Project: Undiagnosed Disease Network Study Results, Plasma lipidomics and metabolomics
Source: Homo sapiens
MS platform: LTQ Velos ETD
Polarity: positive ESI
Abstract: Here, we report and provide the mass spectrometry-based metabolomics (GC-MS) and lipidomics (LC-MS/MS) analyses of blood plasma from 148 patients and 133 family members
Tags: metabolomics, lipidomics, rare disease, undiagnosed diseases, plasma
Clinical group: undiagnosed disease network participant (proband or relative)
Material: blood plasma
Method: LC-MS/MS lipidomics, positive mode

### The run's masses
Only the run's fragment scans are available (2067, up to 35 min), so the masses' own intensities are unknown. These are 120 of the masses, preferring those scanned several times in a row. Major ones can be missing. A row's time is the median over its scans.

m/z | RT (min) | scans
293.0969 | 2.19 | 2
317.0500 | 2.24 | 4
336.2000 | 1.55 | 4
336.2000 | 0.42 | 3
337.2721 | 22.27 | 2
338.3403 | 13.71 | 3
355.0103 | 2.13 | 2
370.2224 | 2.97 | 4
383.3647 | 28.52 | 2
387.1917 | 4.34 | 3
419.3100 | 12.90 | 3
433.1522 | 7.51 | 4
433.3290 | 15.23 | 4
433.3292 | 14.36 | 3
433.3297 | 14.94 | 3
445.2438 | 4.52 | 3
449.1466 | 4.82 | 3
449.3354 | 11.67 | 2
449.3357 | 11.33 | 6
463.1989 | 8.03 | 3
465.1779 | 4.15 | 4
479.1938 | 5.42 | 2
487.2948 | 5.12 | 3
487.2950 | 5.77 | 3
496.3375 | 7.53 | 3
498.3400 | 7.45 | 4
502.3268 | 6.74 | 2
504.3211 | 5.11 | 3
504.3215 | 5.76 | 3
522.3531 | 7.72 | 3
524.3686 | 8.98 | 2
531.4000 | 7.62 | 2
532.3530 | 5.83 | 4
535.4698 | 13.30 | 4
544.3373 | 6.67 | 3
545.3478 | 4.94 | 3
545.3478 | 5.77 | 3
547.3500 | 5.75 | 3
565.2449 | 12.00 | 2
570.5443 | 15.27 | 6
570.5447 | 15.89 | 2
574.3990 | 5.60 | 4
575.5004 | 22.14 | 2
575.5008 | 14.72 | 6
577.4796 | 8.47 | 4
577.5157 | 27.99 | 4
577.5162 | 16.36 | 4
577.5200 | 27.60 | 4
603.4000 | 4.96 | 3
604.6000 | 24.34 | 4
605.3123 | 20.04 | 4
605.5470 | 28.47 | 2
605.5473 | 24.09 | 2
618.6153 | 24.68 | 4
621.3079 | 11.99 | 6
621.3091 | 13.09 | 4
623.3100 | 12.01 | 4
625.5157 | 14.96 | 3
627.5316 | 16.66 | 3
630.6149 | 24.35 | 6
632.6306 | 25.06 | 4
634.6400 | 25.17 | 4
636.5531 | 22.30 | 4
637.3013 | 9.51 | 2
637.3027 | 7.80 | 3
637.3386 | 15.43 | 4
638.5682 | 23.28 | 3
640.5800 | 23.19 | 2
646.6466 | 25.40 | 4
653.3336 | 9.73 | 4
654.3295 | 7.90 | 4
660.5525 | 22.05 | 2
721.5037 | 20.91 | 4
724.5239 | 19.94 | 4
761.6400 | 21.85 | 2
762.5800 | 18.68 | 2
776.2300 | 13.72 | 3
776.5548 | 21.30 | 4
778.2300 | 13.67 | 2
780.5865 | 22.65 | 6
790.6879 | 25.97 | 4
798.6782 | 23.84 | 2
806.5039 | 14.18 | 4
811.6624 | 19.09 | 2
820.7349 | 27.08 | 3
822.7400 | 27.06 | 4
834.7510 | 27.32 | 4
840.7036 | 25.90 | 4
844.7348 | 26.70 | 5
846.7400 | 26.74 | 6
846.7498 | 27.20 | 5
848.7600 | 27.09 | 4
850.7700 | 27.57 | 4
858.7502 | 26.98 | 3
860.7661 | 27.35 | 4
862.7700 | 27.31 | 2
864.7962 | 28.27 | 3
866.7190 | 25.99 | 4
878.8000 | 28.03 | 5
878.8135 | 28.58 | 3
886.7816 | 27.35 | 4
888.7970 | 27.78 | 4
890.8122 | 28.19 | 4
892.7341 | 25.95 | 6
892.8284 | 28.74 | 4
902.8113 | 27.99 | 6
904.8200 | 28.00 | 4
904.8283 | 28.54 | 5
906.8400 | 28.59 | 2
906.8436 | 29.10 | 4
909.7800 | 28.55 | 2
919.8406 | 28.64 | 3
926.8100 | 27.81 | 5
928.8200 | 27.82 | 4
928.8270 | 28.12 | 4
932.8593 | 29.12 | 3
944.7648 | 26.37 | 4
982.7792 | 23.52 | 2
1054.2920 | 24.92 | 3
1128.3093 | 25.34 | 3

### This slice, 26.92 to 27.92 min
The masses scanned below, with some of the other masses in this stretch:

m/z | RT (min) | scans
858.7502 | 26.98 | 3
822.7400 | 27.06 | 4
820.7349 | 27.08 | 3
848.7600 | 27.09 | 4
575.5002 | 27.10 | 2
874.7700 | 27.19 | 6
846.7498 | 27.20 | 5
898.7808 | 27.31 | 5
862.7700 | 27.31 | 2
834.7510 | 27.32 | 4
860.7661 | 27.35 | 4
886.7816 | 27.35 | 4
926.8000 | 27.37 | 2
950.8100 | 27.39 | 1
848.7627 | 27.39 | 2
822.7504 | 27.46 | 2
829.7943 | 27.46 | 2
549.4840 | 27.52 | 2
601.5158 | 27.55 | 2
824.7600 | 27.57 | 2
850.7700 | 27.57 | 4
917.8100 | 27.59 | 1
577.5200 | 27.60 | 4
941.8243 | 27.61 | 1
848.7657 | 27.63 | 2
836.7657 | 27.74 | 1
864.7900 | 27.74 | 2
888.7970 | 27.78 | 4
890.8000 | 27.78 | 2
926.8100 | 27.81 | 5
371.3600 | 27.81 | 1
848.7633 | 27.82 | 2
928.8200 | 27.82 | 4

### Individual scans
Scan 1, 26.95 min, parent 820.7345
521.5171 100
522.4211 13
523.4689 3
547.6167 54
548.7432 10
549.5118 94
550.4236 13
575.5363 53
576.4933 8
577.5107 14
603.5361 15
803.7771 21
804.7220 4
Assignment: Tentative composition C51H98NO6+. This scan alone may not settle the call. Estimated probability 0.71.

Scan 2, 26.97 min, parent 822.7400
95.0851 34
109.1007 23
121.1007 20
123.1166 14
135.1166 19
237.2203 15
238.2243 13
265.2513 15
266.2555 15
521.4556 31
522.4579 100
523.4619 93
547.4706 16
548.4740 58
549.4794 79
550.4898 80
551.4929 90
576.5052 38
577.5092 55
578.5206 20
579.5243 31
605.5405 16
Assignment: Tentative composition C51H98NO6+. What was isolated is the M+2 isotope of that ion.

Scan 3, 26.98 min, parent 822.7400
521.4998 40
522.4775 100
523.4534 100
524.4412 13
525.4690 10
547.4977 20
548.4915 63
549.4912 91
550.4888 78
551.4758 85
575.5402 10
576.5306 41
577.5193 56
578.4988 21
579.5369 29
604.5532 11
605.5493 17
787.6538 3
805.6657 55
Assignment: Tentative composition C51H98NO6+. What was isolated is the M+2 isotope of that ion.

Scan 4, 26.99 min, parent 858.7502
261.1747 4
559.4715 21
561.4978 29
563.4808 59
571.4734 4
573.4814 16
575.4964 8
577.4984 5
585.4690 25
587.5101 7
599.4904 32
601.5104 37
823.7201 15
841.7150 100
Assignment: Composition C54H100NO6+; not identified further. This scan alone may not settle the call.

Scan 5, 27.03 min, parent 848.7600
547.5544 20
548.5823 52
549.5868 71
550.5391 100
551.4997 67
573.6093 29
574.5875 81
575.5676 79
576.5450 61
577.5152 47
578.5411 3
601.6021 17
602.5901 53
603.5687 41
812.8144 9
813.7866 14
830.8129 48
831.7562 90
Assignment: Tentative composition C53H100NO6+. What was isolated is the M+2 isotope of that ion.

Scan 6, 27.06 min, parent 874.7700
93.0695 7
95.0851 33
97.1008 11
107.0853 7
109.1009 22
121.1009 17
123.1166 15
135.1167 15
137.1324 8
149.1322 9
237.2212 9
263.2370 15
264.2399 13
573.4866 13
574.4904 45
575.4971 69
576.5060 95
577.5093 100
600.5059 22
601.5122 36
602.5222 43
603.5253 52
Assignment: Composition C55H102NO6+; not identified further. What was isolated is the M+2 isotope of that ion.

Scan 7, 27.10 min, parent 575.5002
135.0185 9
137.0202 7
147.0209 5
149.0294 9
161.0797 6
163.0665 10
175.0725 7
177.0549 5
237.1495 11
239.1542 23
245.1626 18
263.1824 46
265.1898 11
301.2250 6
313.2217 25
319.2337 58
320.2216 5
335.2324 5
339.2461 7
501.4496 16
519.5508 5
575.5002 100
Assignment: Composition C37H67O4+; not identified further. This scan alone may not settle the call. Much of the strong signal is not assigned to this ion.

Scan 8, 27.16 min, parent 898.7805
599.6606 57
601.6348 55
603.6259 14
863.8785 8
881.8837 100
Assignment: Tentative composition C57H104NO6+. This scan alone may not settle the call.

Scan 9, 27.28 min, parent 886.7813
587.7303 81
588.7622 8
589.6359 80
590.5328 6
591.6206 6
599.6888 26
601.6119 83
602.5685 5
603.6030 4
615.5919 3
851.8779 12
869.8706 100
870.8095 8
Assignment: Tentative composition C56H104NO6+.

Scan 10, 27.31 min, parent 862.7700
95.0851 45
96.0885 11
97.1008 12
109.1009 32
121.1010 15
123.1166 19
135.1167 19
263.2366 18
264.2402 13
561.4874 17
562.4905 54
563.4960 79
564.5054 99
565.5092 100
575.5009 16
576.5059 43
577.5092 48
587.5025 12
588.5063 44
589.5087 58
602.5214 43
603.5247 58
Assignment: Tentative composition C54H102NO6+. What was isolated is the M+2 isotope of that ion.

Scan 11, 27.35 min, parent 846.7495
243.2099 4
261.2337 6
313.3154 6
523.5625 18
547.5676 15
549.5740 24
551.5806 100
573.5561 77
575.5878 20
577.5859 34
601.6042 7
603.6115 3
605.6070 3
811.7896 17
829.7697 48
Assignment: Composition C53H100NO6+; not identified further. This scan alone may not settle the call.

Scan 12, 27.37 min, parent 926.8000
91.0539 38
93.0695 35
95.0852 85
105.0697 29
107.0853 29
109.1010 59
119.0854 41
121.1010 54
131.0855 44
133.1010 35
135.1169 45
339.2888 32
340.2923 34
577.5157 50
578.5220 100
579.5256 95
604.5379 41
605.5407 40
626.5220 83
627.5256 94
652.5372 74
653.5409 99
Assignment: Composition C59H106NO6+; not identified further. What was isolated is the M+2 isotope of that ion. Estimated probability 0.94.

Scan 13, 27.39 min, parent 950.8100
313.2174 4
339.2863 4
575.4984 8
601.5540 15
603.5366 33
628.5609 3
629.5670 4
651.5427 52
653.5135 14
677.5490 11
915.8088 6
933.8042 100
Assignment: Peaks explained: 677.5490 C45H73O4+, 653.5135 C42H69O5+, 601.5540 C40H73O3+. Tentative composition C61H108NO6+. Estimated probability 0.85.

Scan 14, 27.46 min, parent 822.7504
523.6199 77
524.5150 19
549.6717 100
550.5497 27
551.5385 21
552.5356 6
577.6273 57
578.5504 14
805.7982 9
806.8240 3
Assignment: Composition C51H100NO6+; not identified further. This scan alone may not settle the call.

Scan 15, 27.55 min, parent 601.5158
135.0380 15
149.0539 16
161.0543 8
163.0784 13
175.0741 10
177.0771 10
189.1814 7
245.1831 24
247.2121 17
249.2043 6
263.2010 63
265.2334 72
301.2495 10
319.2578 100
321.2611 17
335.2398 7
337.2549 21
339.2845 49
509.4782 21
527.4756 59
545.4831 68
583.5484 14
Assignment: Tentative composition C39H69O4+. This scan alone may not settle the call. Much of the strong signal is not assigned to this ion.

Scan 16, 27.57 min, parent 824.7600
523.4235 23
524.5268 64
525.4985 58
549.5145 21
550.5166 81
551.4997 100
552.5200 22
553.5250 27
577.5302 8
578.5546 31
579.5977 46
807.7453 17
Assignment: Tentative composition C51H100NO6+. What was isolated is the M+2 isotope of that ion.

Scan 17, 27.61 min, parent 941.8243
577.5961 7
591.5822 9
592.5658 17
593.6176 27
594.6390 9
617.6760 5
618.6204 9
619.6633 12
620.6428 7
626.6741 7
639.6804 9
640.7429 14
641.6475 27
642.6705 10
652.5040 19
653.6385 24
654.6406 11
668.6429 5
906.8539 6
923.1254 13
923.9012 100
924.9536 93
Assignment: Tentative composition C59H109N2O6+. This ion alone may not settle the call.

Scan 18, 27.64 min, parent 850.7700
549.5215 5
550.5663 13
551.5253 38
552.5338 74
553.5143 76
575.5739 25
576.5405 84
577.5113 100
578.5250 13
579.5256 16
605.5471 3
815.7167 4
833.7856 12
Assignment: Tentative composition C53H102NO6+. What was isolated is the M+2 isotope of that ion.

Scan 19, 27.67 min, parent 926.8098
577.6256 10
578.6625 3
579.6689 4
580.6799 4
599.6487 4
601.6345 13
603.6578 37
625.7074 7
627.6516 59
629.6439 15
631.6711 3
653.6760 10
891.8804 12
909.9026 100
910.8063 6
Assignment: Tentative composition C59H108NO6+. This scan alone may not settle the call.

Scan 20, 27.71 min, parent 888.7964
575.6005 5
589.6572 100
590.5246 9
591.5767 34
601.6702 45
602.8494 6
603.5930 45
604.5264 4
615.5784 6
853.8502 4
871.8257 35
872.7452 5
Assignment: Tentative composition C56H106NO6+.

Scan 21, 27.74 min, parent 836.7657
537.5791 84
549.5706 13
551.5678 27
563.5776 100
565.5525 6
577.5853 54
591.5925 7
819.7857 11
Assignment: Composition C52H102NO6+; not identified further. This scan alone may not settle the call.

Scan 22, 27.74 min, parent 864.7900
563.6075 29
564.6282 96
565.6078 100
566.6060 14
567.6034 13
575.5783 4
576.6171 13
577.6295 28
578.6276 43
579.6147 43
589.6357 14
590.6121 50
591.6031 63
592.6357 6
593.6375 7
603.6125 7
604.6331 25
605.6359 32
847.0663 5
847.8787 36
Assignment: Tentative composition C54H104NO6+. What was isolated is the M+2 isotope of that ion.

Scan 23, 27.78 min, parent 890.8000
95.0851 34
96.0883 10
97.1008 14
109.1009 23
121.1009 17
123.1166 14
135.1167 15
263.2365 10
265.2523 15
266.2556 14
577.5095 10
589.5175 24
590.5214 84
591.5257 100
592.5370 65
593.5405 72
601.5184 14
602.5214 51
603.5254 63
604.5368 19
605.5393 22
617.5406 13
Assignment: Composition C56H106NO6+; not identified further. What was isolated is the M+2 isotope of that ion.

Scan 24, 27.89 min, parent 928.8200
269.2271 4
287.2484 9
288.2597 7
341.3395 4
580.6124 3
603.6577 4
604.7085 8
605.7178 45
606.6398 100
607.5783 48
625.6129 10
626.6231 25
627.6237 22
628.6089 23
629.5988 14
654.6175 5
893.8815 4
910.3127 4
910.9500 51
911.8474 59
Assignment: Tentative composition C59H108NO6+. What was isolated is the M+2 isotope of that ion.

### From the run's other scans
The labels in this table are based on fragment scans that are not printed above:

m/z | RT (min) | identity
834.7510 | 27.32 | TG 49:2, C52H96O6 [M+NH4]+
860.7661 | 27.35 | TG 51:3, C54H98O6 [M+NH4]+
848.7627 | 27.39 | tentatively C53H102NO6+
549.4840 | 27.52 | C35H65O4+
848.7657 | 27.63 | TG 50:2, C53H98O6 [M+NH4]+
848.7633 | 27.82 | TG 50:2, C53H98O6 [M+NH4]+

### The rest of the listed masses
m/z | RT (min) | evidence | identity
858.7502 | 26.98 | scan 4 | probably C54H100NO6+
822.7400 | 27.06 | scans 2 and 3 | perhaps an isotope peak of C51H98NO6+
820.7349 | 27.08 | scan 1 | tentatively C51H98NO6+
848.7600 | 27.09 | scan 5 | perhaps an isotope peak of C53H100NO6+
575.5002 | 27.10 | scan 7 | probably C37H67O4+ (the spectrum may be mixed)
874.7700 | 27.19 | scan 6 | perhaps an isotope peak of C55H102NO6+
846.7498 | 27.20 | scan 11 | probably C53H100NO6+
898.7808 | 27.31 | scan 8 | tentatively C57H104NO6+
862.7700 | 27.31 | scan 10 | perhaps an isotope peak of C54H102NO6+
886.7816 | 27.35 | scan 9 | tentatively C56H104NO6+
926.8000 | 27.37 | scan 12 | perhaps an isotope peak of C59H106NO6+
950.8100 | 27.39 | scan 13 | tentatively C61H108NO6+
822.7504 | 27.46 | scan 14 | probably C51H100NO6+
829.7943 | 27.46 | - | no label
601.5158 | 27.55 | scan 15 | tentatively C39H69O4+ (the spectrum may be mixed)
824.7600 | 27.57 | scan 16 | perhaps an isotope peak of C51H100NO6+
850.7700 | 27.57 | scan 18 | perhaps an isotope peak of C53H102NO6+
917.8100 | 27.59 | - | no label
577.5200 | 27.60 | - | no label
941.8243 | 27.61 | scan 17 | tentatively C59H109N2O6+
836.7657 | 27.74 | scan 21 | probably C52H102NO6+
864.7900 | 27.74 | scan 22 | perhaps an isotope peak of C54H104NO6+
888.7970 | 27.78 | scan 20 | tentatively C56H106NO6+
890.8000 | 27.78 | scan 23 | perhaps an isotope peak of C56H106NO6+
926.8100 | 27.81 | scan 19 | tentatively C59H108NO6+
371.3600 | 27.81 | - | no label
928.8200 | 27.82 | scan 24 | perhaps an isotope peak of C59H108NO6+